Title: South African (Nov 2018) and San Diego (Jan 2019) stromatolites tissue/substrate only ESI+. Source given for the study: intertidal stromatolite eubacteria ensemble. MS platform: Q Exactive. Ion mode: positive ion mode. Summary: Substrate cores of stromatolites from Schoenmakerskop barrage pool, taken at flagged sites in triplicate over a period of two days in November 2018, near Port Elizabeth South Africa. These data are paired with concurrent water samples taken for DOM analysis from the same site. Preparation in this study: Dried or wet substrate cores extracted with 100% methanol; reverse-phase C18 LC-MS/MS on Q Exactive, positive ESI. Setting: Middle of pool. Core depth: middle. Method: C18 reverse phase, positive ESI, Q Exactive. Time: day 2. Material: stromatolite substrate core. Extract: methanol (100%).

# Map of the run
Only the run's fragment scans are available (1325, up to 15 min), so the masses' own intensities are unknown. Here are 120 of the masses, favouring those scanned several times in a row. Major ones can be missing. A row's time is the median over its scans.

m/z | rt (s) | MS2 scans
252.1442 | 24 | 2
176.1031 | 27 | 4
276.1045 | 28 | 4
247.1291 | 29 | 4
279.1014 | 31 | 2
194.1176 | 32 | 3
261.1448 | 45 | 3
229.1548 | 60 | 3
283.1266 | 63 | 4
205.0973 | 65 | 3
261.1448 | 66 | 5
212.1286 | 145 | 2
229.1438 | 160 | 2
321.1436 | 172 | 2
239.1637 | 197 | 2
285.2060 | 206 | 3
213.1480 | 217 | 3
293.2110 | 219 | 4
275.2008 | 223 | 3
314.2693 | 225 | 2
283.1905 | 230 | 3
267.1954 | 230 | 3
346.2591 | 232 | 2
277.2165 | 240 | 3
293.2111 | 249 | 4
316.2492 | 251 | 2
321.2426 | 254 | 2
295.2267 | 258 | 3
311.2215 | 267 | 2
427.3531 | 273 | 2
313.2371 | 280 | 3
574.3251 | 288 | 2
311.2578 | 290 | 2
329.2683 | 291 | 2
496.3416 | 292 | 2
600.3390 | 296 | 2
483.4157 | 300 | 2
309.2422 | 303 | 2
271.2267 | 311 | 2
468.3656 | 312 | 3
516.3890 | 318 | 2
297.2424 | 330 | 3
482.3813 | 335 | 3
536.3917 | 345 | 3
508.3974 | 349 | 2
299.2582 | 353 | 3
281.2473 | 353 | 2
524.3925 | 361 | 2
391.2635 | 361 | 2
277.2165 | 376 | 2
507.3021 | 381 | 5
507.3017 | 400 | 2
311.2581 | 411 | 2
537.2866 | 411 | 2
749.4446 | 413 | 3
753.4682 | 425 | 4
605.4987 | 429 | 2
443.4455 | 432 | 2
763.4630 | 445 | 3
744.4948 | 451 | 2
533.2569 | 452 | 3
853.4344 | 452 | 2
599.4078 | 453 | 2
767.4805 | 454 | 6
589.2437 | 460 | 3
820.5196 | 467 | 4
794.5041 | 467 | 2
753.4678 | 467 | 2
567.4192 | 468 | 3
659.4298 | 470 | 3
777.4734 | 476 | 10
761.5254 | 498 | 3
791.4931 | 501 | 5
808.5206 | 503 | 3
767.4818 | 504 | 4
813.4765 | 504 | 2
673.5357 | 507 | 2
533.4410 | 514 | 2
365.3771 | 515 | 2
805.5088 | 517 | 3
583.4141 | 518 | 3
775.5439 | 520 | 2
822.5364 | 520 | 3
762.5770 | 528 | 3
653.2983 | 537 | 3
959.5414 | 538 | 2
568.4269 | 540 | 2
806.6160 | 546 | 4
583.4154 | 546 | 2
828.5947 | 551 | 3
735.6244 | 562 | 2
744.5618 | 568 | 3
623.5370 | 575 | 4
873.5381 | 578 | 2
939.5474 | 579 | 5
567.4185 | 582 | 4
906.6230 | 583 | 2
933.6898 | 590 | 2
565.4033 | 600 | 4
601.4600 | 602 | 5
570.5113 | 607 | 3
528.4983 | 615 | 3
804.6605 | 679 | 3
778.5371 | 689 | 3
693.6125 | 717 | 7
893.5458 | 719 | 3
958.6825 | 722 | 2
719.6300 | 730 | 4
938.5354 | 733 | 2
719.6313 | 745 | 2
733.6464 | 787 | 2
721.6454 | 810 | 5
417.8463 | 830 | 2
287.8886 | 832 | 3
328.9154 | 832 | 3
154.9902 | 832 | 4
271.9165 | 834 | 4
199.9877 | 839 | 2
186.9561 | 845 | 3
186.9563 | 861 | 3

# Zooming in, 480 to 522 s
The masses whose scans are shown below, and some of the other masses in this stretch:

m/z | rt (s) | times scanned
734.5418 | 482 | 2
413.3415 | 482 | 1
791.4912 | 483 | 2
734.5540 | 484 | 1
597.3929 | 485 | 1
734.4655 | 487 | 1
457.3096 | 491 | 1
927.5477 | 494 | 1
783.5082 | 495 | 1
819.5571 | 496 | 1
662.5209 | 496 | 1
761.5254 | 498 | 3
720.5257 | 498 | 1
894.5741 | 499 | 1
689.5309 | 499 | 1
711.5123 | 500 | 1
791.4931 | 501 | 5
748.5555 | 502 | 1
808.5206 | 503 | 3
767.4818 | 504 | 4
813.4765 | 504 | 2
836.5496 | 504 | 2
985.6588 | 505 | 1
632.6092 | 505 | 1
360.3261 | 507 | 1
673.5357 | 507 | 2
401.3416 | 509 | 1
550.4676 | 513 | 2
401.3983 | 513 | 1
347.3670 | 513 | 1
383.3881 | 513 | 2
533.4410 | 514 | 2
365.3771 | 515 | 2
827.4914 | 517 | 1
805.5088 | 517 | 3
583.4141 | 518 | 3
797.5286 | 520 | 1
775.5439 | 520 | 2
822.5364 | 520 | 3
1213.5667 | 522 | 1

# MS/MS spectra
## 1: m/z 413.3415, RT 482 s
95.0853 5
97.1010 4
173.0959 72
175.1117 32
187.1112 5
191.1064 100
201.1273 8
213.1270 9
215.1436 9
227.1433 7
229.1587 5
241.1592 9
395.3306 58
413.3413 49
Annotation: C28H45O2+; most likely C28H44O2 as [M+H]+. No structure assigned. Confidence 0.96. Likely class: Steroids and steroid derivatives.
Possible structures for C28H44O2 [M+H]+ (probability):
  20% CC(C)C(C)CCC(C)C1CCC2C3=C(CCC21C)C1(C)CCC(O)CC1=CC3=O (in silico)
  80% something else
Peak formulas, by exact mass:
  95.0853 C7H11+
  97.1010 C7H13+
  173.0959 C12H13O+
  175.1117 C12H15O+
  187.1112 C13H15O+
  191.1064 C12H15O2+
  201.1273 C14H17O+
  213.1270 C15H17O+
  215.1436 C15H19O+ (loss of C13H26O)
  227.1433 C16H19O+ (loss of C12H26O)
  229.1587 C16H21O+ (loss of C12H24O)
  241.1592 C17H21O+ (loss of C11H24O)
  395.3306 C28H43O+ (loss of H2O)
  413.3413 C28H45O2+ precursor

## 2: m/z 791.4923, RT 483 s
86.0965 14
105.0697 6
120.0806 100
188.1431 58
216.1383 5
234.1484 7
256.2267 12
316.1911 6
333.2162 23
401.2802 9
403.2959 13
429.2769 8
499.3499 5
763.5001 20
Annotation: C45H67N4O8+; most likely C45H66N4O8 as [M+H]+. No structure assigned. Confidence 0.70.
Peak formulas, by exact mass:
  86.0965 C5H12N+
  105.0697 C8H9+
  120.0806 C8H10N+
  188.1431 C13H18N+
  216.1383 C14H18NO+
  234.1484 C14H20NO2+
  256.2267 C15H30NO2+
  316.1911 C19H26NO3+
  333.2162 C19H29N2O3+
  401.2802 C24H37N2O3+
  403.2959 C24H39N2O3+
  499.3499 C25H47N4O6+
  763.5001 C44H67N4O7+ (loss of CO)

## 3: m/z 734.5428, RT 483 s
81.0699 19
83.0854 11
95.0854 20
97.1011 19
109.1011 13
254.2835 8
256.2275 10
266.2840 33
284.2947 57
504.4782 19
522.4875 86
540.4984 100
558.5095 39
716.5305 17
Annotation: C39H76NO11+; most likely C39H75NO11 as [M+H]+. No structure assigned. Confidence 0.96.
Peak formulas, by exact mass:
  81.0699 C6H9+
  83.0854 C6H11+
  95.0854 C7H11+
  97.1011 C7H13+
  109.1011 C8H13+
  254.2835 C17H36N+
  256.2275 C15H30NO2+
  266.2840 C18H36N+
  284.2947 C18H38NO+
  504.4782 C33H62NO2+
  522.4875 C33H64NO3+
  540.4984 C33H66NO4+ (loss of C6H10O7)
  558.5095 C33H68NO5+ (loss of C6H8O6)
  716.5305 C39H74NO10+ (loss of H2O)

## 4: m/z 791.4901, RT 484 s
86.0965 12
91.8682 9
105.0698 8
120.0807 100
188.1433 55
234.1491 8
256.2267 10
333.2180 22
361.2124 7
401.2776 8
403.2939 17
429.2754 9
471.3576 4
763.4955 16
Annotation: Ion formula probably C45H67N4O8+. Confidence 0.70.
Peak formulas, by exact mass:
  86.0965 C5H12N+
  105.0698 C8H9+
  120.0807 C8H10N+
  188.1433 C13H18N+
  234.1491 C14H20NO2+
  256.2267 C15H30NO2+
  333.2180 C19H29N2O3+
  361.2124 C20H29N2O4+
  403.2939 C24H39N2O3+
  429.2754 C25H37N2O4+
  471.3576 C29H47N2O3+

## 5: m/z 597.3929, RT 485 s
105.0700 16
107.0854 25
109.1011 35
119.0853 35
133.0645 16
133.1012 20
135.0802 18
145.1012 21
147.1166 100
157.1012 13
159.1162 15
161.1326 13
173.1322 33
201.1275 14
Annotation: Composition C40H53O4+; not identified further. Confidence 1.00. Likely class: Prenol lipids.
Peak formulas, by exact mass:
  105.0700 C8H9+
  107.0854 C8H11+
  109.1011 C8H13+
  119.0853 C9H11+
  133.0645 C9H9O+
  133.1012 C10H13+
  135.0802 C9H11O+
  145.1012 C11H13+
  147.1166 C11H15+
  157.1012 C12H13+
  159.1162 C12H15+
  161.1326 C12H17+
  173.1322 C13H17+
  201.1275 C14H17O+

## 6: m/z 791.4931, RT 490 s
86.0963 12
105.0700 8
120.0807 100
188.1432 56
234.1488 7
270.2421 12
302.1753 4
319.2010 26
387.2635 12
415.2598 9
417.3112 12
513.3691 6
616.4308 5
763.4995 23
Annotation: Ion formula probably C45H67N4O8+. Confidence 0.61.
Peak formulas, by exact mass:
  86.0963 C5H12N+
  105.0700 C8H9+
  120.0807 C8H10N+
  188.1432 C13H18N+
  234.1488 C14H20NO2+
  270.2421 C16H32NO2+
  302.1753 C18H24NO3+
  319.2010 C18H27N2O3+
  387.2635 C23H35N2O3+
  415.2598 C24H35N2O4+
  417.3112 C25H41N2O3+
  513.3691 C31H49N2O4+
  616.4308 C35H58N3O6+ (loss of C10H9NO2)
  763.4995 C44H67N4O7+ (loss of CO)

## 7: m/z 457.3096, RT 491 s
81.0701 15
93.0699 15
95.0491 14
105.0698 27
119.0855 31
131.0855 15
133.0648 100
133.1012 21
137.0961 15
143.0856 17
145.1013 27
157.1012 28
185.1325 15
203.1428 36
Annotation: Composition C32H41O2+; not identified further. Confidence 0.94. Likely class: Prenol lipids.
Peak formulas, by exact mass:
  81.0701 C6H9+
  93.0699 C7H9+
  95.0491 C6H7O+
  105.0698 C8H9+
  119.0855 C9H11+
  131.0855 C10H11+
  133.0648 C9H9O+
  133.1012 C10H13+
  137.0961 C9H13O+
  143.0856 C11H11+
  145.1013 C11H13+
  157.1012 C12H13+
  185.1325 C14H17+
  203.1428 C14H19O+

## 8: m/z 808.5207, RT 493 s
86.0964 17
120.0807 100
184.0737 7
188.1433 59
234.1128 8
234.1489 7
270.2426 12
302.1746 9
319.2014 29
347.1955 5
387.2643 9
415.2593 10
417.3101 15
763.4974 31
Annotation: Ion formula probably C45H70N5O8+. A better scan would help confirm this. Confidence 0.68.
Peak formulas, by exact mass:
  86.0964 C5H12N+
  120.0807 C8H10N+
  188.1433 C13H18N+
  234.1128 C13H16NO3+
  234.1489 C14H20NO2+
  270.2426 C16H32NO2+
  302.1746 C18H24NO3+
  319.2014 C18H27N2O3+
  347.1955 C19H27N2O4+
  387.2643 C23H35N2O3+
  415.2593 C24H35N2O4+
  417.3101 C25H41N2O3+
  763.4974 C44H67N4O7+ (loss of CH3NO)

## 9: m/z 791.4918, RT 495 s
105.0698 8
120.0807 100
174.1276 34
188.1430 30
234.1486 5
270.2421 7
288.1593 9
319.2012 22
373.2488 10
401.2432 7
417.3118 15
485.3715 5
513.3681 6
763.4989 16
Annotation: Ion formula probably C45H67N4O8+. A better scan would help confirm this. Confidence 0.62.
Peak formulas, by exact mass:
  105.0698 C8H9+
  120.0807 C8H10N+
  174.1276 C12H16N+
  188.1430 C13H18N+
  234.1486 C14H20NO2+
  270.2421 C16H32NO2+
  288.1593 C17H22NO3+
  319.2012 C18H27N2O3+
  373.2488 C22H33N2O3+
  401.2432 C23H33N2O4+
  417.3118 C25H41N2O3+
  513.3681 C31H49N2O4+
  763.4989 C44H67N4O7+ (loss of CO)

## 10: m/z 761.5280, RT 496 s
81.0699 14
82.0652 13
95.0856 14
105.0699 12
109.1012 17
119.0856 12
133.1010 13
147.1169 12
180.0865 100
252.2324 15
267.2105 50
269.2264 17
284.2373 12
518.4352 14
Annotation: Small ions: 147.1169 C11H15+, 133.1010 C10H13+, 119.0856 C9H11+, 109.1012 C8H13+, 105.0699 C8H9+, 95.0856 C7H11+, 82.0652 C5H8N+, 81.0699 C6H9+.

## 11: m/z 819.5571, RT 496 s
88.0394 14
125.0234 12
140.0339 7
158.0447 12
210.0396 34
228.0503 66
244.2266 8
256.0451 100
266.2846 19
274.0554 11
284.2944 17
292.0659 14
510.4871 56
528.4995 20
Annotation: Small ions: 140.0339 C6H6NO3+, 125.0234 C6H5O3+, 88.0394 C3H6NO2+.

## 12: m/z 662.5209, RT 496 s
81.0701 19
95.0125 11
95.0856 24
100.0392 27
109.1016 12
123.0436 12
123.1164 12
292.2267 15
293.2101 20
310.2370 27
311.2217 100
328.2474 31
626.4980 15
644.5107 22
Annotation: C36H72NO9+; most likely C36H71NO9 as [M+H]+. No structure assigned. Confidence 0.82.
Peak formulas, by exact mass:
  81.0701 C6H9+
  95.0125 C5H3O2+
  95.0856 C7H11+
  100.0392 C4H6NO2+
  109.1016 C8H13+
  123.0436 C7H7O2+
  123.1164 C9H15+
  292.2267 C18H30NO2+
  293.2101 C18H29O3+
  310.2370 C18H32NO3+
  311.2217 C18H31O4+
  328.2474 C18H34NO4+
  626.4980 C36H68NO7+ (loss of 2 H2O)
  644.5107 C36H70NO8+ (loss of H2O)

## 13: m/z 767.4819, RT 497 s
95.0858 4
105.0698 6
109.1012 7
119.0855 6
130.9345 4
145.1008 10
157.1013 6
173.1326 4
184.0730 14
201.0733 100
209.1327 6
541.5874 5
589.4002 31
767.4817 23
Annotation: C47H68NaO7+; most likely C47H68O7 as [M+Na]+. No structure assigned. Confidence 0.89. Likely class: Prenol lipids.
Peak formulas, by exact mass:
  95.0858 C7H11+
  105.0698 C8H9+
  109.1012 C8H13+
  119.0855 C9H11+
  145.1008 C11H13+
  157.1013 C12H13+
  173.1326 C13H17+
  201.0733 C7H14NaO5+
  209.1327 C16H17+
  589.4002 C40H54NaO2+ (loss of C7H14O5)
  767.4817 C47H68NaO7+ precursor

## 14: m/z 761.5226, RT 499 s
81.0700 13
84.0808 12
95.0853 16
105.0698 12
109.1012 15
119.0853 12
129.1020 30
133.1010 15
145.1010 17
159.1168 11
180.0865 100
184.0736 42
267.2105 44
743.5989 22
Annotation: Small ions: 159.1168 C12H15+, 145.1010 C11H13+, 133.1010 C10H13+, 119.0853 C9H11+, 109.1012 C8H13+, 105.0698 C8H9+, 95.0853 C7H11+, 84.0808 C5H10N+, 81.0700 C6H9+.

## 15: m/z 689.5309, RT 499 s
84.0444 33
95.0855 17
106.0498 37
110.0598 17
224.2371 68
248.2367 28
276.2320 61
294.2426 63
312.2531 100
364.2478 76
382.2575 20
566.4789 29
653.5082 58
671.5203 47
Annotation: Composition C40H74NaO7+; not identified further. Another ion of the same compound would help confirm this. Some main peaks are unassigned, so the spectrum may be mixed.

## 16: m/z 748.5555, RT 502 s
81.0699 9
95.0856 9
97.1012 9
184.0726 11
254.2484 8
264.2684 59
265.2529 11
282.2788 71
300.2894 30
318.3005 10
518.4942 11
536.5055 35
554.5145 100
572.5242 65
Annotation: C40H78NO11+; most likely C40H77NO11 as [M+H]+. No structure assigned. Confidence 0.97.
Possible structures for C40H77NO11 [M+H]+ (probability):
  15% CCCCCCCCCCCCCCC(O)C(=O)NC(COC1OC(C(=O)O)C(O)C(O)C1O)C(O)C(O)CCCCCCCCCCCCCC (in silico)
  4% CCCCCCCCCCCCCCC(O)C(=O)NC(COC1OC(C(=O)O)C(O)C(O)C1O)C(O)C(O)CCCCCCCCCCCC(C)C (in silico)
  81% something else
Peak formulas, by exact mass:
  81.0699 C6H9+
  95.0856 C7H11+
  97.1012 C7H13+
  254.2484 C16H32NO+
  264.2684 C18H34N+
  265.2529 C18H33O+
  282.2788 C18H36NO+
  300.2894 C18H38NO2+
  318.3005 C18H40NO3+
  518.4942 C34H64NO2+
  536.5055 C34H66NO3+
  554.5145 C34H68NO4+ (loss of C6H10O7)
  572.5242 C34H70NO5+ (loss of C6H8O6)

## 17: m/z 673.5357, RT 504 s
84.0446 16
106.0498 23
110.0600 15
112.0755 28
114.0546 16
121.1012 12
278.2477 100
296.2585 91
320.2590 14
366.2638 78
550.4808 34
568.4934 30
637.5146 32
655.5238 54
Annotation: C37H73N2O8+; most likely C37H72N2O8 as [M+H]+. No structure assigned. Confidence 0.76.
Peak formulas, by exact mass:
  84.0446 C4H6NO+
  106.0498 C3H8NO3+
  110.0600 C6H8NO+
  112.0755 C6H10NO+
  114.0546 C5H8NO2+
  121.1012 C9H13+
  278.2477 C18H32NO+
  296.2585 C18H34NO2+
  320.2590 C20H34NO2+
  366.2638 C21H36NO4+
  550.4808 C34H64NO4+ (loss of C3H9NO4)
  568.4934 C34H66NO5+ (loss of C3H7NO3)
  637.5146 C37H69N2O6+ (loss of 2 H2O)
  655.5238 C37H71N2O7+ (loss of H2O)

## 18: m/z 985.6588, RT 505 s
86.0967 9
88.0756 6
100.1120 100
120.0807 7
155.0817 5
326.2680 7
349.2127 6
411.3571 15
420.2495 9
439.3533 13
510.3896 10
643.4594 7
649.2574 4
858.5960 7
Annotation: Tentatively CCCCCCCCCCC1OC(=O)C(CC(C)C)N(C)C(=O)C(C(C)C)NC(=O)C(Cc2ccccc2)NC(=O)C(C(C)CC)OC(=O)C(C(C)OC)NC(=O)C(C)NC(=O)C(CC(C)C)NC1=O or a related isomer (C53H88N6O11, [M+H]+). Confidence 0.51. Likely class: Peptidomimetics.
Possible structures for C53H88N6O11 [M+H]+ (probability):
  19% CCCCCCCCCCC1OC(=O)C(CC(C)C)N(C)C(=O)C(C(C)C)NC(=O)C(Cc2ccccc2)NC(=O)C(C(C)CC)OC(=O)C(C(C)OC)NC(=O)C(C)NC(=O)C(CC(C)C)NC1=O
  81% something else
Peak formulas, by exact mass:
  86.0967 C5H12N+
  88.0756 C4H10NO+
  100.1120 C6H14N+
  120.0807 C8H10N+
  155.0817 C7H11N2O2+
  326.2680 C19H36NO3+
  411.3571 C24H47N2O3+
  420.2495 C22H34N3O5+
  510.3896 C28H52N3O5+

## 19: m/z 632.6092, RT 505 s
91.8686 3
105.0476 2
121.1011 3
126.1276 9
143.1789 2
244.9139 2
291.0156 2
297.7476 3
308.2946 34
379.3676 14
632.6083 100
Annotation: Composition C40H78N3O2+; not identified further. Confidence 0.95.
Peak formulas, by exact mass:
  121.1011 C9H13+
  126.1276 C8H16N+
  143.1789 C10H23+
  308.2946 C20H38NO+
  379.3676 C24H47N2O+
  632.6083 C40H78N3O2+ precursor

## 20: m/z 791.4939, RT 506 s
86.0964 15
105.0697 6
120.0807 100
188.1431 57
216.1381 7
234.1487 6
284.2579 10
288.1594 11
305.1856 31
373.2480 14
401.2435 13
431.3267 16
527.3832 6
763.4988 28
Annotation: Ion formula probably C45H67N4O8+. Confidence 0.58.
Peak formulas, by exact mass:
  86.0964 C5H12N+
  105.0697 C8H9+
  120.0807 C8H10N+
  188.1431 C13H18N+
  216.1381 C14H18NO+
  234.1487 C14H20NO2+
  284.2579 C17H34NO2+
  288.1594 C17H22NO3+
  305.1856 C17H25N2O3+
  373.2480 C22H33N2O3+
  401.2435 C23H33N2O4+
  431.3267 C26H43N2O3+
  527.3832 C32H51N2O4+
  763.4988 C44H67N4O7+ (loss of CO)

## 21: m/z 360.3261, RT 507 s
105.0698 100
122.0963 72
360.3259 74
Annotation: C24H42NO+; most likely C24H41NO as [M+H]+. No structure assigned. Confidence 1.00.
Peak formulas, by exact mass:
  105.0698 C8H9+
  122.0963 C8H12N+
  360.3259 C24H42NO+ precursor

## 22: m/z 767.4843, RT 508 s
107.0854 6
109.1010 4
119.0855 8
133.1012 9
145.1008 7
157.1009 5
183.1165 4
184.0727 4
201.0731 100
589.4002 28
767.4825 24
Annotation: C47H68NaO7+; most likely C47H68O7 as [M+Na]+. No structure assigned. Confidence 0.92.
Peak formulas, by exact mass:
  107.0854 C8H11+
  109.1010 C8H13+
  119.0855 C9H11+
  133.1012 C10H13+
  145.1008 C11H13+
  157.1009 C12H13+
  183.1165 C14H15+
  201.0731 C7H14NaO5+
  589.4002 C40H54NaO2+ (loss of C7H14O5)
  767.4825 C47H68NaO7+ precursor

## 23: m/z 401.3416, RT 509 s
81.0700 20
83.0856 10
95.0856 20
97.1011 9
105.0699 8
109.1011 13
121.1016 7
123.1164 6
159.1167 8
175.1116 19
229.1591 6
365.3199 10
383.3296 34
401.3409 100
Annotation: [M+H]+ of C27H44O2; probably 7-Oxocholesterol, CC(C)CCCC(C)C1CCC2C3C(=O)C=C4CC(O)CCC4(C)C3CCC12C or a near isomer. Confidence 0.75. Likely class: Steroids and steroid derivatives.
Possible structures for C27H44O2 [M+H]+ (probability):
  44% 7-Oxocholesterol, CC(C)CCCC(C)C1CCC2C3C(=O)C=C4CC(O)CCC4(C)C3CCC12C
  6% CC(C)CCCC(C)C1CCC2C3C(=O)C4OC45CCCCC5(C)C3CCC12C
  4% 7-Dehydrocholesterol 5,6-oxide, CC(C)CCCC(C)C1CCC2C3=CC4OC45CC(O)CCC5(C)C3CCC21C
  46% something else
Peak formulas, by exact mass:
  81.0700 C6H9+
  83.0856 C6H11+
  95.0856 C7H11+
  97.1011 C7H13+
  105.0699 C8H9+
  109.1011 C8H13+
  121.1016 C9H13+
  123.1164 C9H15+
  159.1167 C12H15+
  175.1116 C12H15O+
  229.1591 C16H21O+ (loss of C11H24O)
  365.3199 C27H41+ (loss of 2 H2O)
  383.3296 C27H43O+ (loss of H2O)
  401.3409 C27H45O2+ precursor

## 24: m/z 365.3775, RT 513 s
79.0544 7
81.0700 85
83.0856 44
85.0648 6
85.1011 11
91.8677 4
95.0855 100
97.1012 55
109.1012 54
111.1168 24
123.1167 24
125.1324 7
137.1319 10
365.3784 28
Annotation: Ion formula probably C25H49O+. Confidence 0.83.
Peak formulas, by exact mass:
  79.0544 C6H7+
  81.0700 C6H9+
  83.0856 C6H11+
  85.0648 C5H9O+
  85.1011 C6H13+
  95.0855 C7H11+
  97.1012 C7H13+
  109.1012 C8H13+
  111.1168 C8H15+
  123.1167 C9H15+
  125.1324 C9H17+
  137.1319 C10H17+
  365.3784 C25H49O+ precursor

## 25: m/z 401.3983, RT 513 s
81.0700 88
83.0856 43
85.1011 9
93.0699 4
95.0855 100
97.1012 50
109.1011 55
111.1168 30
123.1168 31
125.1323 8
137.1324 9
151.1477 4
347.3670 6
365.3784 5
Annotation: C25H53O3+; most likely C25H52O3 as [M+H]+. No structure assigned. Confidence 0.98.
Peak formulas, by exact mass:
  81.0700 C6H9+
  83.0856 C6H11+
  85.1011 C6H13+
  93.0699 C7H9+
  95.0855 C7H11+
  97.1012 C7H13+
  109.1011 C8H13+
  111.1168 C8H15+
  123.1168 C9H15+
  125.1323 C9H17+
  137.1324 C10H17+
  151.1477 C11H19+
  347.3670 C25H47+ (loss of 3 H2O)
  365.3784 C25H49O+ (loss of 2 H2O)

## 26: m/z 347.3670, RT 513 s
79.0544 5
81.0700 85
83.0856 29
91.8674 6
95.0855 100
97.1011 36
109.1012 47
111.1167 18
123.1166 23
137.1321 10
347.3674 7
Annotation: Ion formula probably C25H47+. Confidence 0.72.
Peak formulas, by exact mass:
  79.0544 C6H7+
  81.0700 C6H9+
  83.0856 C6H11+
  95.0855 C7H11+
  97.1011 C7H13+
  109.1012 C8H13+
  111.1167 C8H15+
  123.1166 C9H15+
  137.1321 C10H17+
  347.3674 C25H47+ precursor

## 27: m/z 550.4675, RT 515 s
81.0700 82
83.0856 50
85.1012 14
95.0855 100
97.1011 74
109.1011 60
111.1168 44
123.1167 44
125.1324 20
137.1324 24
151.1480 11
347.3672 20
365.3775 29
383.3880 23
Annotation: C30H64NO7+; most likely C30H60O7 as [M+NH4]+. No structure assigned. Confidence 0.97. Likely class: Fatty Acyls.
Peak formulas, by exact mass:
  81.0700 C6H9+
  83.0856 C6H11+
  85.1012 C6H13+
  95.0855 C7H11+
  97.1011 C7H13+
  109.1011 C8H13+
  111.1168 C8H15+
  123.1167 C9H15+
  125.1324 C9H17+
  137.1324 C10H17+
  151.1480 C11H19+
  383.3880 C25H51O2+ (loss of C5H13NO5)

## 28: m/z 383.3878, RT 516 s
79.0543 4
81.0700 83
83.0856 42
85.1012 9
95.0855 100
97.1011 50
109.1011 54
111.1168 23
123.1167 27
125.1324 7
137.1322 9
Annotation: Comes out with scan 25, and the two masses fit one molecule, C25H52O3, as [M+H]+ there and [M+H-H2O]+ here. The ion is then C25H51O2+.
Peak formulas, by exact mass:
  79.0543 C6H7+
  81.0700 C6H9+
  83.0856 C6H11+
  85.1012 C6H13+
  95.0855 C7H11+
  97.1011 C7H13+
  109.1011 C8H13+
  111.1168 C8H15+
  123.1167 C9H15+
  125.1324 C9H17+
  137.1322 C10H17+

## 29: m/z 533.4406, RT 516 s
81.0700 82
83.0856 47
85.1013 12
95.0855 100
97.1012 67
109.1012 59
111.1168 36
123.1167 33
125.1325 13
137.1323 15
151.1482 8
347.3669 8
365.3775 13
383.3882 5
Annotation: Elutes with scan 27, and the two masses fit one molecule, C30H60O7, as [M+NH4]+ there and [M+H]+ here. That would make the ion C30H61O7+.
Peak formulas, by exact mass:
  81.0700 C6H9+
  83.0856 C6H11+
  85.1013 C6H13+
  95.0855 C7H11+
  97.1012 C7H13+
  109.1012 C8H13+
  111.1168 C8H15+
  123.1167 C9H15+
  125.1325 C9H17+
  137.1323 C10H17+
  151.1482 C11H19+
  365.3775 C25H49O+ (loss of C5H12O6)
  383.3882 C25H51O2+ (loss of C5H10O5)

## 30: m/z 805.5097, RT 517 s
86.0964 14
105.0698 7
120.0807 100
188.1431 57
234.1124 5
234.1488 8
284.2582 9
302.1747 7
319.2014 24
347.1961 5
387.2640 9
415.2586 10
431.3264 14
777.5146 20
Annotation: Ion formula probably C46H69N4O8+. Confidence 0.64.
Peak formulas, by exact mass:
  86.0964 C5H12N+
  105.0698 C8H9+
  120.0807 C8H10N+
  188.1431 C13H18N+
  234.1124 C13H16NO3+
  234.1488 C14H20NO2+
  284.2582 C17H34NO2+
  302.1747 C18H24NO3+
  319.2014 C18H27N2O3+
  347.1961 C19H27N2O4+
  387.2640 C23H35N2O3+
  415.2586 C24H35N2O4+
  431.3264 C26H43N2O3+
  777.5146 C45H69N4O7+ (loss of CO)

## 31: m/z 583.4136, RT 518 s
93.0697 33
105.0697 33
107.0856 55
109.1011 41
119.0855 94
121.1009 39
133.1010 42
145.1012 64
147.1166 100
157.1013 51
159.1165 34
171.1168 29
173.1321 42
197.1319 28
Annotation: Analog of Astaxanthin (CC(C=CC=C(C)C=CC1C(C)C(=O)C(=O)CC1(C)C)=CC=CC=C(C)C=CC=C(C)C=CC1C(C)C(=O)C(=O)CC1(C)C); mass difference -13.9793, +H2 -O. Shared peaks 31, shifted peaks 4. Formula C40H54O3, [M+H]+. Likely change: a carbonyl reduced to CH2. The link is tentative.
Peak formulas, by exact mass:
  93.0697 C7H9+
  105.0697 C8H9+
  107.0856 C8H11+
  109.1011 C8H13+
  119.0855 C9H11+
  121.1009 C9H13+
  133.1010 C10H13+
  145.1012 C11H13+
  147.1166 C11H15+
  157.1013 C12H13+
  159.1165 C12H15+
  171.1168 C13H15+
  173.1321 C13H17+
  197.1319 C15H17+

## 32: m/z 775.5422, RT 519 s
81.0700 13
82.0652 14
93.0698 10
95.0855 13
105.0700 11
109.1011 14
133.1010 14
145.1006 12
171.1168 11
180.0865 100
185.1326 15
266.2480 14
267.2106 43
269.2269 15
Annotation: Small ions: 171.1168 C13H15+, 145.1006 C11H13+, 133.1010 C10H13+, 109.1011 C8H13+, 105.0700 C8H9+, 95.0855 C7H11+, 93.0698 C7H9+, 82.0652 C5H8N+, 81.0700 C6H9+.

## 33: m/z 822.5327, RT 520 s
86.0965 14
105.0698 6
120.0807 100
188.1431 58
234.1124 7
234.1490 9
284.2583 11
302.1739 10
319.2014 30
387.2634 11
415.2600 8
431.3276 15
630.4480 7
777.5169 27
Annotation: Small ions: 120.0807 C8H10N+, 105.0698 C8H9+, 86.0965 C5H12N+.

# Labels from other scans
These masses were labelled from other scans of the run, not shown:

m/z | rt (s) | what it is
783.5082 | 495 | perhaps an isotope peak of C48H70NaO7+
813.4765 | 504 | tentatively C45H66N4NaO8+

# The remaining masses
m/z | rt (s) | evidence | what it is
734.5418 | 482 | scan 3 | probably C39H75NO11 [M+H]+
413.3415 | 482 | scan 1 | probably C28H44O2 [M+H]+
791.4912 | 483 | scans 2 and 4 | probably C45H66N4O8 [M+H]+
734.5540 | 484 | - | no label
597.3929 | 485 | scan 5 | C40H53O4+
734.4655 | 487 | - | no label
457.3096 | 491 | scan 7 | C32H41O2+
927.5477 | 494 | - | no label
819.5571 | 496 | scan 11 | no label
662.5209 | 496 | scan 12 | probably C36H71NO9 [M+H]+
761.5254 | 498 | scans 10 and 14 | no label
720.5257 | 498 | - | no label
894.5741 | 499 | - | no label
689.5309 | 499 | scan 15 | probably C40H74NaO7+ (the spectrum may be mixed)
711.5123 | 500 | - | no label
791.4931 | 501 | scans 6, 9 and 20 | tentatively C45H67N4O8+
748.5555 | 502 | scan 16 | probably C40H77NO11 [M+H]+
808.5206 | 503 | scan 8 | tentatively C45H70N5O8+
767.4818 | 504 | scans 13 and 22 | probably C47H68O7 [M+Na]+
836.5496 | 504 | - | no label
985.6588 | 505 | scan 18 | tentatively CCCCCCCCCCC1OC(=O)C(CC(C)C)N(C)C(=O)C(C(C)C)NC(=O)C(Cc2ccccc2)NC(=O)C(C(C)CC)OC(=O)C(C(C)OC)NC(=O)C(C)NC(=O)C(CC(C)C)NC1=O or an isomer, C53H88N6O11 [M+H]+
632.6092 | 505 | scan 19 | C40H78N3O2+
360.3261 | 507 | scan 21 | probably C24H41NO [M+H]+
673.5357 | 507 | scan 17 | probably C37H72N2O8 [M+H]+
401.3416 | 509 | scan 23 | likely 7-Oxocholesterol or an isomer, C27H44O2 [M+H]+
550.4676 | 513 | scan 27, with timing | probably [M+NH4]+ of the molecule that gives 533.4410 (C30H60O7)
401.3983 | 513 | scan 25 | probably C25H52O3 [M+H]+
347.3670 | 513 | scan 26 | tentatively C25H47+
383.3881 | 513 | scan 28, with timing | probably [M+H-H2O]+ of the molecule that gives 401.3983 (C25H52O3)
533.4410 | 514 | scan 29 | probably C30H60O7 [M+H]+
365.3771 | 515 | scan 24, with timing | probably [M+H-2H2O]+ of the molecule that gives 401.3983 (C25H52O3)
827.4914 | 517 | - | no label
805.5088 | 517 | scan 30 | tentatively C46H69N4O8+
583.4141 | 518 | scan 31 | probably C40H54O3 [M+H]+
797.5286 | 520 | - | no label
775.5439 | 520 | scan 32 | no label
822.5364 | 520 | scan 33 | no label
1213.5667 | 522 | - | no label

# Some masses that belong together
- At 513 s, 3 masses probably come from one molecule, C25H52O3: 401.3983 [M+H]+, 383.3881 [M+H-H2O]+ and 365.3771 [M+H-2H2O]+.
- At 514 s, 2 masses probably come from one molecule, C30H60O7: 533.4410 [M+H]+ and 550.4676 [M+NH4]+.